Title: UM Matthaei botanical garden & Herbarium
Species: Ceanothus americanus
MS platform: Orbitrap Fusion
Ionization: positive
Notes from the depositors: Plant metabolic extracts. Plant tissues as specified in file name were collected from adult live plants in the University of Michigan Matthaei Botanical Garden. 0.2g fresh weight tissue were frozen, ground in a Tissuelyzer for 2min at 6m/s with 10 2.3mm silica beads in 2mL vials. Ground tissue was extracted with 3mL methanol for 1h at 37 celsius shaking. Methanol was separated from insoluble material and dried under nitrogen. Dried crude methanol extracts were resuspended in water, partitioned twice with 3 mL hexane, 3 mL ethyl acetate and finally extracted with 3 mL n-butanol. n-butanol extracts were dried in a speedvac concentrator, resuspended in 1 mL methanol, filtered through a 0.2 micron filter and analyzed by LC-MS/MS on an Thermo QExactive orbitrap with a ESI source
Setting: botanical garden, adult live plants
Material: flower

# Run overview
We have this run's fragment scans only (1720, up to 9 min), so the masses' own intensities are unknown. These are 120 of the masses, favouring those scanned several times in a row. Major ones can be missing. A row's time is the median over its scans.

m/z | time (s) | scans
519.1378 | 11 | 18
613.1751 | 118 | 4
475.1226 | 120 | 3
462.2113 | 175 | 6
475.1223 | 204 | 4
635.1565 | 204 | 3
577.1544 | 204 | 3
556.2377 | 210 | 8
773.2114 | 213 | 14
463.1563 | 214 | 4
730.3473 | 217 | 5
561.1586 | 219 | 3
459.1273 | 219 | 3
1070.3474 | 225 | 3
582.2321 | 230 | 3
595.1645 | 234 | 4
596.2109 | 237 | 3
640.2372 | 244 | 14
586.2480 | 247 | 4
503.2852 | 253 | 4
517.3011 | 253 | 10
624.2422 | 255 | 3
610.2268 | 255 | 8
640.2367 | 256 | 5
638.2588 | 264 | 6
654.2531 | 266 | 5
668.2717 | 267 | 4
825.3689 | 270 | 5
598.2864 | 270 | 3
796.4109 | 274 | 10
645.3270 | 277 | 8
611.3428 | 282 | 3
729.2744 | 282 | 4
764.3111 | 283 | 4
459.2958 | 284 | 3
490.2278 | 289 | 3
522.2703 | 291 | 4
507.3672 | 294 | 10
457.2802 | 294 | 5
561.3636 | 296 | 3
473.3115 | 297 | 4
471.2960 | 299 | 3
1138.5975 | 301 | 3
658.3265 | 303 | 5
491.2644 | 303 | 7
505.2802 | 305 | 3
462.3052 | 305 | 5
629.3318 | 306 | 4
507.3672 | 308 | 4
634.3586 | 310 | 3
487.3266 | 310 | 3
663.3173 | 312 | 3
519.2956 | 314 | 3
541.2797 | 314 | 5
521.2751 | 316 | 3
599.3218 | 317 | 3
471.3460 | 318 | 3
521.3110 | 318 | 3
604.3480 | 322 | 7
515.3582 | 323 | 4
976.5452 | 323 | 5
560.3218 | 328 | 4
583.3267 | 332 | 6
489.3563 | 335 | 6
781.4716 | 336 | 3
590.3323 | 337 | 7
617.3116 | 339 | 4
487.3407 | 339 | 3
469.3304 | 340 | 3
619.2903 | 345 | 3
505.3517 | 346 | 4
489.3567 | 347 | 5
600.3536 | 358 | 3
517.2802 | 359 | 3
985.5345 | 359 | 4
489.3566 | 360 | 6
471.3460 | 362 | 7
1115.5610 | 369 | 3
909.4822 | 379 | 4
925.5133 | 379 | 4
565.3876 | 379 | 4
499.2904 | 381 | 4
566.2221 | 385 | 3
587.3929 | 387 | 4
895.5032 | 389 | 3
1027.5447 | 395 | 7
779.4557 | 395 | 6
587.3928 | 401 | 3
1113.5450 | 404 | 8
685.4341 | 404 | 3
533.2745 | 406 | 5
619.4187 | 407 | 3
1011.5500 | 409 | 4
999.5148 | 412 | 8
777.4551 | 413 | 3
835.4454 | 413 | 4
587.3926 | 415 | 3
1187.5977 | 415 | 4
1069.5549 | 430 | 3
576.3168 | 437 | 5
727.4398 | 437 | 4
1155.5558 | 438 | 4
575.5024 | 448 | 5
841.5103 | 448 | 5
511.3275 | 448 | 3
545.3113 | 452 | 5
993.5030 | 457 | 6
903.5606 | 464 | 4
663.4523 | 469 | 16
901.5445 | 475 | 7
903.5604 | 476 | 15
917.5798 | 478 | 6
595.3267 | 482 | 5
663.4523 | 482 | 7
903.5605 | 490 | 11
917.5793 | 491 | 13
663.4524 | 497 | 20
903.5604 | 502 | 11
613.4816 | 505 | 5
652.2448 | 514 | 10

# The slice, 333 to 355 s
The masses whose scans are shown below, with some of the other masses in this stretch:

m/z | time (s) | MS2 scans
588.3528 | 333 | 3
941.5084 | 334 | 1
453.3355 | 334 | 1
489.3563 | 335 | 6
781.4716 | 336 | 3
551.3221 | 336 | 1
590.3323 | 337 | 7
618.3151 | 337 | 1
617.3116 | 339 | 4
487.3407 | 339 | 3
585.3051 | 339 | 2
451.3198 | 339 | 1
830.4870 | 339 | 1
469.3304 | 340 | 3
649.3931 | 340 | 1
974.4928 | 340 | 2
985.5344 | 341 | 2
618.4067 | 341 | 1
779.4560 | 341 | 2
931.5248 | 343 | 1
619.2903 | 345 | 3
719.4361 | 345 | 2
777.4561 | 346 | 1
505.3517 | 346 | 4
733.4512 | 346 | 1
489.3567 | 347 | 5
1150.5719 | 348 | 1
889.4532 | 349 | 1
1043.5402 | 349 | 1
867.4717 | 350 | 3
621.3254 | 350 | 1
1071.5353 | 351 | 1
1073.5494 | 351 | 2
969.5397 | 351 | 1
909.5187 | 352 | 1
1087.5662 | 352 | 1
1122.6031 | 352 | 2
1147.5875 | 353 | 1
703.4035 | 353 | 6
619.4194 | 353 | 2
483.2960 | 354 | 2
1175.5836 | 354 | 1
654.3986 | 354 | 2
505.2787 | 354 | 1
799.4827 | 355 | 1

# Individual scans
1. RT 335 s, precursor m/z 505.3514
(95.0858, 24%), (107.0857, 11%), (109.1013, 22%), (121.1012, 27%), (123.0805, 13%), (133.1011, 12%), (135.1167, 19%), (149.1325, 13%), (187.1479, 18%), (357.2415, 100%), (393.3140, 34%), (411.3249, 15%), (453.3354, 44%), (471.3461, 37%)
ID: Composition C30H49O6+; not identified further.
Annotated peaks: 95.0858 C7H11+ | 107.0857 C8H11+ | 109.1013 C8H13+ | 121.1012 C9H13+ | 123.0805 C8H11O+ | 133.1011 C10H13+ | 135.1167 C10H15+ | 149.1325 C11H17+ | 187.1479 C14H19+ | 357.2415 C23H33O3+ (loss of C7H16O3) | 393.3140 C28H41O+ | 411.3249 C28H43O2+ (loss of C2H6O4)

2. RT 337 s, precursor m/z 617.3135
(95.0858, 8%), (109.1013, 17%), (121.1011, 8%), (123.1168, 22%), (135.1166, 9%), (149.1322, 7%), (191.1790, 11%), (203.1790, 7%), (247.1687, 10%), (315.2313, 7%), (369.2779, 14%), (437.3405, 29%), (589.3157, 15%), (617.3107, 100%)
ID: Ion formula probably C38H41N4O4+. This scan alone may not settle the call.
Annotated peaks: 95.0858 C7H11+ | 109.1013 C8H13+ | 121.1011 C9H13+ | 123.1168 C9H15+ | 135.1166 C10H15+ | 149.1322 C11H17+ | 191.1790 C14H23+ | 203.1790 C15H23+ | 247.1687 C16H23O2+ | 315.2313 C21H31O2+ | 589.3157 C37H41N4O3+ (loss of CO) | 617.3107 precursor

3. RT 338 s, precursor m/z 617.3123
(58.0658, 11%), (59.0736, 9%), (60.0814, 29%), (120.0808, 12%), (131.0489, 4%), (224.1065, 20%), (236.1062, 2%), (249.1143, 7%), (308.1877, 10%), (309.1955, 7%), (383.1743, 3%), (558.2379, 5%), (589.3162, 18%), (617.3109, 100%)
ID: C38H41N4O4+; most likely C38H41N4O4 as [M]+. No structure assigned.
Candidates for C38H41N4O4 [M]+, with the chance of each: 0.10 C[N+](C)(C)C(Cc1ccccc1)C(=O)NC1C(O)=NC(Cc2ccccc2)C(O)=NC=Cc2ccc(cc2)OC1c1ccccc1 (in silico) | 0.90 other
Annotated peaks: 58.0658 C3H8N+ | 60.0814 C3H10N+ | 120.0808 C8H10N+ | 131.0489 C9H7O+ | 224.1065 C15H14NO+ | 236.1062 C16H14NO+ | 249.1143 C15H13N4+ | 308.1877 C20H24N2O+• | 309.1955 C20H25N2O+ | 383.1743 C25H23N2O2+ | 558.2379 C35H32N3O4+ (loss of C3H9N) | 589.3162 C37H41N4O3+ (loss of CO) | 617.3109 precursor

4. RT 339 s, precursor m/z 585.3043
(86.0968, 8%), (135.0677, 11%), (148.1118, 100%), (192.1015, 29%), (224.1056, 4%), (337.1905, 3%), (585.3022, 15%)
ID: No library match. Formula: undetermined. Low-mass fragments fit 148.1118 C10H14N+, 86.0968 C5H12N+.

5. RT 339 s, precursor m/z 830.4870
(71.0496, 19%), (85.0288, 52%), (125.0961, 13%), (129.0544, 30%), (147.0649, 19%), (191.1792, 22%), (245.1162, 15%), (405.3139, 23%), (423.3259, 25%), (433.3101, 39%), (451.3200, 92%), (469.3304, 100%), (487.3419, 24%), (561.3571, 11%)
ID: C42H72NO15+; most likely C42H68O15 as [M+NH4]+. No structure assigned.
Candidates for C42H68O15 [M+NH4]+, with the chance of each: 0.10 CC1OC(OC(=O)C23CCC(C)(C)CC2C2=CCC4C5(C)CC(O)C(OC6OC(CO)C(O)C(O)C6O)C(C)(C)C5C(O)CC4(C)C2(C)CC3O)C(O)C(O)C1O | 0.90 other
Annotated peaks: 71.0496 C4H7O+ | 85.0288 C4H5O2+ | 125.0961 C8H13O+ | 129.0544 C6H9O3+ | 147.0649 C6H11O4+ | 191.1792 C14H23+ | 245.1162 C15H17O3+ | 405.3139 C29H41O+ | 423.3259 C29H43O2+ | 433.3101 C30H41O2+ | 451.3200 C30H43O3+ | 469.3304 C30H45O4+ | 487.3419 C30H47O5+

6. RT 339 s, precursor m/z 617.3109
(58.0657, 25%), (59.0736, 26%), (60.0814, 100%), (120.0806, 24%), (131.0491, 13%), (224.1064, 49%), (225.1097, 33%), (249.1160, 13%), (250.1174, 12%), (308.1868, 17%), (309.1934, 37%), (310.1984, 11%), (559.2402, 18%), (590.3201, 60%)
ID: Ion formula probably C38H41N4O4+.
Annotated peaks: 58.0657 C3H8N+ | 60.0814 C3H10N+ | 120.0806 C8H10N+ | 131.0491 C9H7O+ | 224.1064 C15H14NO+ | 225.1097 C10H15N3O3+• | 250.1174 C12H16N3O3+ | 308.1868 C17H26NO4+

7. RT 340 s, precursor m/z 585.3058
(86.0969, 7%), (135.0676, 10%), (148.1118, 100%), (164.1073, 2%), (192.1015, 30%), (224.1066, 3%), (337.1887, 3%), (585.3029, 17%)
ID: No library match. Formula: undetermined. Low-mass fragments fit 148.1118 C10H14N+, 86.0969 C5H12N+.

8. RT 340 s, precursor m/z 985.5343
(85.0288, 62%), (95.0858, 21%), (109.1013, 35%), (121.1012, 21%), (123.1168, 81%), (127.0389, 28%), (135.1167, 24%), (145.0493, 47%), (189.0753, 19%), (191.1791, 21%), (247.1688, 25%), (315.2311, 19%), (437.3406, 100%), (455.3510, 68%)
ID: Ion formula probably C50H81O19+.
Annotated peaks: 85.0288 C4H5O2+ | 95.0858 C7H11+ | 109.1013 C8H13+ | 121.1012 C9H13+ | 123.1168 C9H15+ | 127.0389 C6H7O3+ | 135.1167 C10H15+ | 145.0493 C6H9O4+ | 189.0753 C8H13O5+ | 191.1791 C14H23+ | 247.1688 C16H23O2+ | 315.2311 C21H31O2+ | 437.3406 C30H45O2+ | 455.3510 C30H47O3+

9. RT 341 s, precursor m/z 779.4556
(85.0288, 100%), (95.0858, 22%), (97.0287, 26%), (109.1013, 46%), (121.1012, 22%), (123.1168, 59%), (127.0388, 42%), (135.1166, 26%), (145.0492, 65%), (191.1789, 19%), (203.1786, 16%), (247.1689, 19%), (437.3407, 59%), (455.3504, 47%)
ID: Composition C42H67O13+; not identified further.
Annotated peaks: 85.0288 C4H5O2+ | 95.0858 C7H11+ | 97.0287 C5H5O2+ | 109.1013 C8H13+ | 121.1012 C9H13+ | 123.1168 C9H15+ | 127.0388 C6H7O3+ | 135.1166 C10H15+ | 145.0492 C6H9O4+ | 191.1789 C14H23+ | 203.1786 C15H23+ | 247.1689 C16H23O2+ | 437.3407 C30H45O2+ | 455.3504 C30H47O3+

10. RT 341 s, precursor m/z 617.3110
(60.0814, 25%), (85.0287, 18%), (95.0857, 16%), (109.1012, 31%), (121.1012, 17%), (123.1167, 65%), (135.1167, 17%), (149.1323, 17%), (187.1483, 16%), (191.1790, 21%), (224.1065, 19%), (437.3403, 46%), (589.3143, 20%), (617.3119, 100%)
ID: Ion formula probably C38H41N4O4+. This scan alone may not settle the call.
Annotated peaks: 60.0814 C3H10N+ | 85.0287 C4H5O2+ | 95.0857 C7H11+ | 109.1012 C8H13+ | 121.1012 C9H13+ | 123.1167 C9H15+ | 135.1167 C10H15+ | 149.1323 C11H17+ | 187.1483 C14H19+ | 191.1790 C14H23+ | 224.1065 C15H14NO+ | 589.3143 C37H41N4O3+ (loss of CO) | 617.3119 precursor

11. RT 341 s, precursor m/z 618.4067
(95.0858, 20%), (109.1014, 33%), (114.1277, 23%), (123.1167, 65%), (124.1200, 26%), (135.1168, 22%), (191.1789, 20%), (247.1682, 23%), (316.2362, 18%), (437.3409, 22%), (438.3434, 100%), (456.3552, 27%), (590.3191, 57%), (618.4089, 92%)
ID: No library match. Formula: undetermined. Neutral losses: C6H10O5 to 456.3552, C6H12O6 to 438.3434. Low-mass fragments fit 135.1168 C10H15+, 123.1167 C9H15+, 114.1277 C7H16N+, 109.1014 C8H13+, 95.0858 C7H11+.

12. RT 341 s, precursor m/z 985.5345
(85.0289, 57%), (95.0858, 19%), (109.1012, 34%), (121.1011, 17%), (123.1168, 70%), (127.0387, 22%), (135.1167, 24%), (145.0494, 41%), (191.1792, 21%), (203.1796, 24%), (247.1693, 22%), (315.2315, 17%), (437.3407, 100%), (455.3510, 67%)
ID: Ion formula probably C50H81O19+.
Annotated peaks: 85.0289 C4H5O2+ | 95.0858 C7H11+ | 109.1012 C8H13+ | 121.1011 C9H13+ | 123.1168 C9H15+ | 127.0387 C6H7O3+ | 135.1167 C10H15+ | 145.0494 C6H9O4+ | 191.1792 C14H23+ | 203.1796 C15H23+ | 247.1693 C16H23O2+ | 315.2315 C21H31O2+ | 437.3407 C30H45O2+ | 455.3510 C30H47O3+

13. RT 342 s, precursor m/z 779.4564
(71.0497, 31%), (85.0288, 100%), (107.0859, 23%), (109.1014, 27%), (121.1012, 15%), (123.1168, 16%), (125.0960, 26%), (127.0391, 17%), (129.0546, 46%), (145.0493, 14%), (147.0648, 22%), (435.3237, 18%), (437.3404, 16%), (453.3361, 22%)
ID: C42H67O13+; most likely C42H66O13 as [M+H]+. No structure assigned.
Annotated peaks: 71.0497 C4H7O+ | 85.0288 C4H5O2+ | 107.0859 C8H11+ | 109.1014 C8H13+ | 121.1012 C9H13+ | 123.1168 C9H15+ | 125.0960 C8H13O+ | 127.0391 C6H7O3+ | 129.0546 C6H9O3+ | 145.0493 C6H9O4+ | 147.0648 C6H11O4+ | 435.3237 C30H43O2+ | 437.3404 C30H45O2+ | 453.3361 C30H45O3+

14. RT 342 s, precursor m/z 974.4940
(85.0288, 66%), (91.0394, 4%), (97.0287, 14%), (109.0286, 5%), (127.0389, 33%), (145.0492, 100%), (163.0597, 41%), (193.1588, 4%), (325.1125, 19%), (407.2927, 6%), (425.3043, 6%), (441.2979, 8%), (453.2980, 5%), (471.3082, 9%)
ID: C47H76NO20+; most likely C47H72O20 as [M+NH4]+. No structure assigned.
Annotated peaks: 85.0288 C4H5O2+ | 91.0394 C3H7O3+ | 97.0287 C5H5O2+ | 109.0286 C6H5O2+ | 127.0389 C6H7O3+ | 145.0492 C6H9O4+ | 163.0597 C6H11O5+ | 193.1588 C13H21O+ | 325.1125 C12H21O10+ | 407.2927 C28H39O2+ | 425.3043 C28H41O3+ | 441.2979 C28H41O4+ | 453.2980 C29H41O4+ | 471.3082 C29H43O5+

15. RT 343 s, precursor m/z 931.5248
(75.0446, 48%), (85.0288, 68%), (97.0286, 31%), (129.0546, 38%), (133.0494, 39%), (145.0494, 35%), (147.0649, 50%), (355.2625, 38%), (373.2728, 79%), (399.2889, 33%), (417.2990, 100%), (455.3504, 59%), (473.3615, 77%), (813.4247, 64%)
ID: C47H79O18+; most likely C47H78O18 as [M+H]+. No structure assigned.
Candidates for C47H78O18 [M+H]+, with the chance of each: 0.20 Hoduloside VII, CC1OC(OC2C(OC3CCC4(C)C(CCC5(C)C4CCC4C(C(C)(O)CC=CC(C)(C)O)C(=O)CC45COC4OC(CO)C(O)C(O)C4O)C3(C)C)OCC(O)C2O)C(O)C(O)C1O | 0.05 CC1OC(OC2C(OC3CCC4(C)C(CCC5(C)C4CC(=O)C4C(C6(O)CCC(C(C)(C)O)C6O)CCC45C)C3(C)C)OCC(O)C2OC2OC(CO)C(O)C(O)C2O)C(O)C(O)C1O | 0.75 other
Annotated peaks: 75.0446 C3H7O2+ | 85.0288 C4H5O2+ | 97.0286 C5H5O2+ | 129.0546 C6H9O3+ | 133.0494 C5H9O4+ | 145.0494 C6H9O4+ | 147.0649 C6H11O4+ | 355.2625 C24H35O2+ | 373.2728 C24H37O3+ | 399.2889 C26H39O3+ | 417.2990 C26H41O4+ | 455.3504 C30H47O3+ | 473.3615 C30H49O4+ | 813.4247 C41H65O16+ (loss of C6H14O2)

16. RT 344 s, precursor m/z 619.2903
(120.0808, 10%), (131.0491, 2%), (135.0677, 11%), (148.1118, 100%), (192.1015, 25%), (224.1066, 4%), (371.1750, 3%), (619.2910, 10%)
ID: C37H39N4O5+; most likely C37H38N4O5 as [M+H]+. No structure assigned. Likely class: Carboxylic acids and derivatives.
Candidates for C37H38N4O5 [M+H]+, with the chance of each: 0.12 C[N+](C)([O-])C(Cc1ccccc1)C(=O)NC1C(O)=NC(Cc2ccccc2)C(O)=NC=Cc2ccc(cc2)OC1c1ccccc1 (in silico) | 0.88 other
Annotated peaks: 120.0808 C8H10N+ | 135.0677 C8H9NO+• | 148.1118 C10H14N+ | 192.1015 C11H14NO2+ | 619.2910 precursor

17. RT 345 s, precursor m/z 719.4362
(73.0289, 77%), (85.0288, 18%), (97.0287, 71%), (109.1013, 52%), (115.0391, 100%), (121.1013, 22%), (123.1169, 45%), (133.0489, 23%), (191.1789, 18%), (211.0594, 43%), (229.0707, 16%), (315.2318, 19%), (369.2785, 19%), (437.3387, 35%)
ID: C40H63O11+; most likely C40H62O11 as [M+H]+. No structure assigned.
Annotated peaks: 73.0289 C3H5O2+ | 85.0288 C4H5O2+ | 97.0287 C5H5O2+ | 109.1013 C8H13+ | 115.0391 C5H7O3+ | 121.1013 C9H13+ | 123.1169 C9H15+ | 133.0489 C5H9O4+ | 191.1789 C14H23+ | 211.0594 C10H11O5+ | 229.0707 C10H13O6+ | 315.2318 C21H31O2+ | 369.2785 C25H37O2+

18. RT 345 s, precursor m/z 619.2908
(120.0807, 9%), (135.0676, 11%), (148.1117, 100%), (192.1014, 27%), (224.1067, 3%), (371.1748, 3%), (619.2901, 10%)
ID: C37H39N4O5+; most likely C37H38N4O5 as [M+H]+. No structure assigned. Likely class: Carboxylic acids and derivatives.
Candidates for C37H38N4O5 [M+H]+, with the chance of each: 0.12 C[N+](C)([O-])C(Cc1ccccc1)C(=O)NC1C(O)=NC(Cc2ccccc2)C(O)=NC=Cc2ccc(cc2)OC1c1ccccc1 (in silico) | 0.88 other
Annotated peaks: 120.0807 C8H10N+ | 135.0676 C8H9NO+• | 148.1117 C10H14N+ | 192.1014 C11H14NO2+ | 619.2901 precursor

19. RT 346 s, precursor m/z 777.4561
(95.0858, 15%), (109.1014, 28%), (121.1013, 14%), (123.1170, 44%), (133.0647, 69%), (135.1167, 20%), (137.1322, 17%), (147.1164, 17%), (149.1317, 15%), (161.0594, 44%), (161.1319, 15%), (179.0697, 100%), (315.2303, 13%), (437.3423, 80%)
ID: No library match. Formula: undetermined. Low-mass fragments fit 161.1319 C12H17+, 149.1317 C11H17+, 147.1164 C11H15+, 137.1322 C10H17+, 135.1167 C10H15+, 123.1170 C9H15+, 121.1013 C9H13+, 109.1014 C8H13+, 95.0858 C7H11+.

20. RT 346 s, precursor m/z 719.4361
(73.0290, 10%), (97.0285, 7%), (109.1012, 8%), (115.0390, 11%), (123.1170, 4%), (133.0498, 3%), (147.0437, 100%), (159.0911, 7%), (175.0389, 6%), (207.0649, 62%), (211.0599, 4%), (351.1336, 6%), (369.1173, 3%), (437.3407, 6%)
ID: Ion formula probably C40H63O11+.
Annotated peaks: 73.0290 C3H5O2+ | 97.0285 C5H5O2+ | 109.1012 C8H13+ | 115.0390 C5H7O3+ | 123.1170 C9H15+ | 147.0437 C9H7O2+ | 175.0389 C10H7O3+ | 207.0649 C11H11O4+ | 211.0599 C10H11O5+ | 437.3407 C30H45O2+

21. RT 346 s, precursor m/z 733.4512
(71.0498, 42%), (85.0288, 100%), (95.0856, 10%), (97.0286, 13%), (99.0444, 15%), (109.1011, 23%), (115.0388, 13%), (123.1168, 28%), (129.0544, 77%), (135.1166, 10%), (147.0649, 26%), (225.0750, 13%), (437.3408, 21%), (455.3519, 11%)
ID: C41H65O11+; most likely C41H64O11 as [M+H]+. No structure assigned.
Annotated peaks: 71.0498 C4H7O+ | 85.0288 C4H5O2+ | 95.0856 C7H11+ | 97.0286 C5H5O2+ | 99.0444 C5H7O2+ | 109.1011 C8H13+ | 115.0388 C5H7O3+ | 123.1168 C9H15+ | 129.0544 C6H9O3+ | 135.1166 C10H15+ | 147.0649 C6H11O4+ | 225.0750 C11H13O5+ | 437.3408 C30H45O2+ | 455.3519 C30H47O3+

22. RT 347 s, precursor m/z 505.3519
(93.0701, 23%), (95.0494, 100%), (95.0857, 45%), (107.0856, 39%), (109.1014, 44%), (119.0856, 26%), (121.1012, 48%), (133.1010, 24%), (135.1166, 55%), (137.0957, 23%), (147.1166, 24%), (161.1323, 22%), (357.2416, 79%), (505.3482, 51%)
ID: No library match. Formula candidates: C30H49O6+, score 0.90. Top candidate: [M+H]+ of C30H48O6. Assuming C30H49O6+: fragments: 357.2416 C23H33O3+, 161.1323 C12H17+, 147.1166 C11H15+, 137.0957 C9H13O+, 135.1166 C10H15+, 133.1010 C10H13+, 121.1012 C9H13+, 119.0856 C9H11+, 109.1014 C8H13+, 107.0856 C8H11+, 95.0857 C7H11+, 95.0494 C6H7O+, 93.0701 C7H9+.

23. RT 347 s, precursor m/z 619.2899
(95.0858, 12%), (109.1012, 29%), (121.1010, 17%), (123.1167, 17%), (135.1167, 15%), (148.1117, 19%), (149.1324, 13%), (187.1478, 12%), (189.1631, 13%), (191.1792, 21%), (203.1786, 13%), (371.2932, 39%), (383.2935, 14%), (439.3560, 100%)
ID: C37H39N4O5+; most likely C37H38N4O5 as [M+H]+. No structure assigned. This scan alone may not settle the call.
Annotated peaks: 95.0858 C7H11+ | 109.1012 C8H13+ | 121.1010 C9H13+ | 123.1167 C9H15+ | 135.1167 C10H15+ | 148.1117 C10H14N+ | 149.1324 C11H17+ | 187.1478 C14H19+ | 189.1631 C14H21+ | 191.1792 C14H23+ | 203.1786 C15H23+

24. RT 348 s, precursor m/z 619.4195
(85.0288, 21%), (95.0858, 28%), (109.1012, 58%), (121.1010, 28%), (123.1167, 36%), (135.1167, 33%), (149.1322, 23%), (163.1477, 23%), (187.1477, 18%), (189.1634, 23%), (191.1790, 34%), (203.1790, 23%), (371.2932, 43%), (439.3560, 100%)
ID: C36H59O8+; most likely C36H58O8 as [M+H]+. No structure assigned. Likely class: Prenol lipids.
Annotated peaks: 85.0288 C4H5O2+ | 95.0858 C7H11+ | 109.1012 C8H13+ | 121.1010 C9H13+ | 123.1167 C9H15+ | 135.1167 C10H15+ | 149.1322 C11H17+ | 163.1477 C12H19+ | 187.1477 C14H19+ | 189.1634 C14H21+ | 191.1790 C14H23+ | 203.1790 C15H23+ | 371.2932 C25H39O2+ | 439.3560 C30H47O2+ (loss of C6H12O6)

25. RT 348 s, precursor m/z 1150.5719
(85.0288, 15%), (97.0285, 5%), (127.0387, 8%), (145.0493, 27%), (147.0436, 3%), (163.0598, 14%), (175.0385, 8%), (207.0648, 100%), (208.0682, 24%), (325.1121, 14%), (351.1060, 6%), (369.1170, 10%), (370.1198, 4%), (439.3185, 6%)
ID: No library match. Formula: undetermined. Low-mass fragments fit 97.0285 C5H5O2+, 85.0288 C4H5O2+.

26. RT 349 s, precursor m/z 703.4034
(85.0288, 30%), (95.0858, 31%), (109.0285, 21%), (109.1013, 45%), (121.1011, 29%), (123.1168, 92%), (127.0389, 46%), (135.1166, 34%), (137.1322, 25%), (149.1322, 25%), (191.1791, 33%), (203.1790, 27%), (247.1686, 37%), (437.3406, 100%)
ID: Ion formula probably C39H59O11+. This scan alone may not settle the call.
Annotated peaks: 85.0288 C4H5O2+ | 95.0858 C7H11+ | 109.0285 C6H5O2+ | 109.1013 C8H13+ | 121.1011 C9H13+ | 123.1168 C9H15+ | 127.0389 C6H7O3+ | 135.1166 C10H15+ | 137.1322 C10H17+ | 149.1322 C11H17+ | 191.1791 C14H23+ | 203.1790 C15H23+ | 247.1686 C16H23O2+ | 437.3406 C30H45O2+

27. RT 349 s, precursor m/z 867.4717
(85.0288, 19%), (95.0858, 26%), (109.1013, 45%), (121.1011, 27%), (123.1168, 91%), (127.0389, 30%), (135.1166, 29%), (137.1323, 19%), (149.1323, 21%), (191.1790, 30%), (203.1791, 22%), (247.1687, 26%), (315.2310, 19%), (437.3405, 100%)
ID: Ion formula probably C45H71O16+.
Annotated peaks: 85.0288 C4H5O2+ | 95.0858 C7H11+ | 109.1013 C8H13+ | 121.1011 C9H13+ | 123.1168 C9H15+ | 127.0389 C6H7O3+ | 135.1166 C10H15+ | 137.1323 C10H17+ | 149.1323 C11H17+ | 191.1790 C14H23+ | 203.1791 C15H23+ | 247.1687 C16H23O2+ | 315.2310 C21H31O2+ | 437.3405 C30H45O2+

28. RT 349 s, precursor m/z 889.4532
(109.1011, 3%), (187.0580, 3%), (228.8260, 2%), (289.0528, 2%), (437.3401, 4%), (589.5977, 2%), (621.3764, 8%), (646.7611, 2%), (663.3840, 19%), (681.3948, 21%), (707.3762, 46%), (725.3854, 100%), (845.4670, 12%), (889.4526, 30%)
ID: Ion formula probably C45H70NaO16+.
Annotated peaks: 663.3840 C38H56NaO8+ | 681.3948 C38H58NaO9+ | 707.3762 C39H56NaO10+ (loss of C6H14O6) | 725.3854 C39H58NaO11+ (loss of C6H12O5) | 845.4670 C44H70NaO14+ (loss of CO2) | 889.4526 precursor

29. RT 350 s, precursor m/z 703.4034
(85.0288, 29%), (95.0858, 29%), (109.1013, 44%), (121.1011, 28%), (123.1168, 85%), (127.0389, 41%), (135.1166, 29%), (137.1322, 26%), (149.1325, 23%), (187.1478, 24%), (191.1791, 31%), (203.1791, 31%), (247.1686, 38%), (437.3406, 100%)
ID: Ion formula probably C39H59O11+. This scan alone may not settle the call.
Annotated peaks: 85.0288 C4H5O2+ | 95.0858 C7H11+ | 109.1013 C8H13+ | 121.1011 C9H13+ | 123.1168 C9H15+ | 127.0389 C6H7O3+ | 135.1166 C10H15+ | 137.1322 C10H17+ | 149.1325 C11H17+ | 187.1478 C14H19+ | 191.1791 C14H23+ | 203.1791 C15H23+ | 247.1686 C16H23O2+ | 437.3406 C30H45O2+

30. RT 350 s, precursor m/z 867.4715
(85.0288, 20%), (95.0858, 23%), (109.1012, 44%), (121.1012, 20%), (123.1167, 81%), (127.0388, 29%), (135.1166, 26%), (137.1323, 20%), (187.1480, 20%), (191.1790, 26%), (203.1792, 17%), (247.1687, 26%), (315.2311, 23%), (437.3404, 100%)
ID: Ion formula probably C43H72NaO16+. This ion alone may not settle the call.
Annotated peaks: 85.0288 C4H5O2+ | 95.0858 C7H11+ | 109.1012 C8H13+ | 121.1012 C9H13+ | 123.1167 C9H15+ | 127.0388 C6H7O3+ | 135.1166 C10H15+ | 137.1323 C10H17+ | 187.1480 C14H19+ | 191.1790 C14H23+ | 203.1792 C15H23+ | 247.1687 C16H23O2+ | 315.2311 C21H31O2+

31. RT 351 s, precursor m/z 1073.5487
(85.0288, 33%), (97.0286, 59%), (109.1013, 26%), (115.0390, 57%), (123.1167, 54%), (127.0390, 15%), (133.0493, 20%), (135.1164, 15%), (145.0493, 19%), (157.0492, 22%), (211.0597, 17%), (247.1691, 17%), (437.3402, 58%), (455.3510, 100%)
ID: Composition C53H85O22+; not identified further.
Annotated peaks: 85.0288 C4H5O2+ | 97.0286 C5H5O2+ | 109.1013 C8H13+ | 115.0390 C5H7O3+ | 123.1167 C9H15+ | 127.0390 C6H7O3+ | 133.0493 C5H9O4+ | 135.1164 C10H15+ | 145.0493 C6H9O4+ | 157.0492 C7H9O4+ | 211.0597 C10H11O5+ | 247.1691 C16H23O2+ | 437.3402 C30H45O2+ | 455.3510 C30H47O3+

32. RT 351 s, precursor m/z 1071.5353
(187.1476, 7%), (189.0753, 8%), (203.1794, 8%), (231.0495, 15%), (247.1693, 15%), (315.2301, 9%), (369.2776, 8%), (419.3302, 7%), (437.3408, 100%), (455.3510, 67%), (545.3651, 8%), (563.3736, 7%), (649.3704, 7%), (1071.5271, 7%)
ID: Ion formula probably C53H83O22+.
Annotated peaks: 187.1476 C14H19+ | 189.0753 C8H13O5+ | 203.1794 C15H23+ | 231.0495 C9H11O7+ | 247.1693 C16H23O2+ | 315.2301 C21H31O2+ | 369.2776 C25H37O2+ | 419.3302 C30H43O+ | 437.3408 C30H45O2+ | 455.3510 C30H47O3+ | 649.3704 C39H53O8+ | 1071.5271 precursor

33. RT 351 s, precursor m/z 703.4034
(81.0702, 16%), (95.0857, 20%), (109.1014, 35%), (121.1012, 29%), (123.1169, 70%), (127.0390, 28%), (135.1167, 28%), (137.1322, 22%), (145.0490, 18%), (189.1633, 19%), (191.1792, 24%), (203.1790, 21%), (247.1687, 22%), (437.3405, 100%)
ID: Ion formula probably C39H59O11+. This scan alone may not settle the call.
Annotated peaks: 81.0702 C6H9+ | 95.0857 C7H11+ | 109.1014 C8H13+ | 121.1012 C9H13+ | 123.1169 C9H15+ | 127.0390 C6H7O3+ | 135.1167 C10H15+ | 137.1322 C10H17+ | 145.0490 C6H9O4+ | 189.1633 C14H21+ | 191.1792 C14H23+ | 203.1790 C15H23+ | 247.1687 C16H23O2+ | 437.3405 C30H45O2+

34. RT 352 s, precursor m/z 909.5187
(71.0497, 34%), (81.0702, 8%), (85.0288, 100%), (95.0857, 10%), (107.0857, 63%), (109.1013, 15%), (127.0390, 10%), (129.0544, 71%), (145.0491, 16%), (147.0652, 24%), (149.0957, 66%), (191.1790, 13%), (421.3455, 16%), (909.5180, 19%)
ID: Ion formula probably C48H77O16+.
Annotated peaks: 71.0497 C4H7O+ | 81.0702 C6H9+ | 85.0288 C4H5O2+ | 95.0857 C7H11+ | 107.0857 C8H11+ | 109.1013 C8H13+ | 127.0390 C6H7O3+ | 129.0544 C6H9O3+ | 145.0491 C6H9O4+ | 147.0652 C6H11O4+ | 149.0957 C10H13O+ | 191.1790 C14H23+ | 421.3455 C30H45O+ | 909.5180 precursor

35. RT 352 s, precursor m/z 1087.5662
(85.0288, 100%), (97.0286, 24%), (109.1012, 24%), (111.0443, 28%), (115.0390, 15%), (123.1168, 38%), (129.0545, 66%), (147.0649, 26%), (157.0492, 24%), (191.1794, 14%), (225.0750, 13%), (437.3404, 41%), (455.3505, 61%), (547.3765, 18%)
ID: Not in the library, but it fragments like Jujuboside B (CC(C)=CC1CC(C)(O)C2C3CCC4C5(C)CCC(OC6OCC(O)C(OC7OC(CO)C(O)C(O)C7OC7OCC(O)C(O)C7O)C6OC6OC(C)C(O)C(O)C6O)C(C)(C)C5CCC4(C)C34COC2(C4)O1) offset by +42.0106 = +C2H2O. Ion C54H87O22+, neutral C54H86O22. The link is tentative.
Annotated peaks: 85.0288 C4H5O2+ | 97.0286 C5H5O2+ | 109.1012 C8H13+ | 111.0443 C6H7O2+ | 115.0390 C5H7O3+ | 123.1168 C9H15+ | 129.0545 C6H9O3+ | 147.0649 C6H11O4+ | 157.0492 C7H9O4+ | 191.1794 C14H23+ | 225.0750 C11H13O5+ | 437.3404 C30H45O2+ | 455.3505 C30H47O3+

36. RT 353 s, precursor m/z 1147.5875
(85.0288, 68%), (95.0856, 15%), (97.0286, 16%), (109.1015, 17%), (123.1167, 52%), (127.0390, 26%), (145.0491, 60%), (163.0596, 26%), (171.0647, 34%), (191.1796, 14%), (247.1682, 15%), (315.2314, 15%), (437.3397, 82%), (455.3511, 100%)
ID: Ion formula probably C56H91O24+.
Annotated peaks: 85.0288 C4H5O2+ | 95.0856 C7H11+ | 97.0286 C5H5O2+ | 109.1015 C8H13+ | 123.1167 C9H15+ | 127.0390 C6H7O3+ | 145.0491 C6H9O4+ | 163.0596 C6H11O5+ | 171.0647 C8H11O4+ | 191.1796 C14H23+ | 247.1682 C16H23O2+ | 315.2314 C21H31O2+ | 437.3397 C30H45O2+ | 455.3511 C30H47O3+

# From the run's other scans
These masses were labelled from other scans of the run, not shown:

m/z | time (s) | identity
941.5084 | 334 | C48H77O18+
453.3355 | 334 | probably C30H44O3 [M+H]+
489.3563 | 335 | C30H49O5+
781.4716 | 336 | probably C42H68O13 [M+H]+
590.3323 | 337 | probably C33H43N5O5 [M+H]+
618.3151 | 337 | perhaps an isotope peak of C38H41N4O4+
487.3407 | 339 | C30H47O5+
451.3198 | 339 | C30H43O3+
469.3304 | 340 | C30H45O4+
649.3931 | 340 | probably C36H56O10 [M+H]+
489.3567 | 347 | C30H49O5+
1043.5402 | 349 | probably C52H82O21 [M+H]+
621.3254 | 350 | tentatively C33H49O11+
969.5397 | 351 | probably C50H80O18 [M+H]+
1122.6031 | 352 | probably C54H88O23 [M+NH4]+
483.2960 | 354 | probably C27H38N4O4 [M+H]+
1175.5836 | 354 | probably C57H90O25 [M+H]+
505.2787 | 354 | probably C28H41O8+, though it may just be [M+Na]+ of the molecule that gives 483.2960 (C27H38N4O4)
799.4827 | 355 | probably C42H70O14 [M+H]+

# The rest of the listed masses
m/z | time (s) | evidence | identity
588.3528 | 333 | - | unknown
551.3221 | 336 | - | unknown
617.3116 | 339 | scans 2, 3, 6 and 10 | probably C38H41N4O4 [M]+
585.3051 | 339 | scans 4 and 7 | unknown
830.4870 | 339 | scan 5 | probably C42H68O15 [M+NH4]+
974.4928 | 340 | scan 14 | probably C47H72O20 [M+NH4]+
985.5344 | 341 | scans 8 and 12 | tentatively C50H81O19+
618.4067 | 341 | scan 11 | unknown
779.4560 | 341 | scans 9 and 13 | probably C42H66O13 [M+H]+
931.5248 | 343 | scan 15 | probably C47H78O18 [M+H]+
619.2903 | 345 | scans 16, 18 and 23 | probably C37H38N4O5 [M+H]+
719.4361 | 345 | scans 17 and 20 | probably C40H62O11 [M+H]+
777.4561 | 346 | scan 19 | unknown
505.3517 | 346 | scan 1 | C30H49O6+
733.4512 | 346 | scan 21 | probably C41H64O11 [M+H]+
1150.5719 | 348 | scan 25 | unknown
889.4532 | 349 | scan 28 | tentatively C45H70NaO16+
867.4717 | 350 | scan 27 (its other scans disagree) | tentatively C45H71O16+
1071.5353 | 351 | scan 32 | tentatively C53H83O22+
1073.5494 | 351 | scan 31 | C53H85O22+
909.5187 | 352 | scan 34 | tentatively C48H77O16+
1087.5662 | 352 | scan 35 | C54H87O22+
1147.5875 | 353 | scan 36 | tentatively C56H91O24+
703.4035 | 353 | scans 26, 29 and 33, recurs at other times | tentatively C39H59O11+ (perhaps background, or a peak's tail)
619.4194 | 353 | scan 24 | probably C36H58O8 [M+H]+
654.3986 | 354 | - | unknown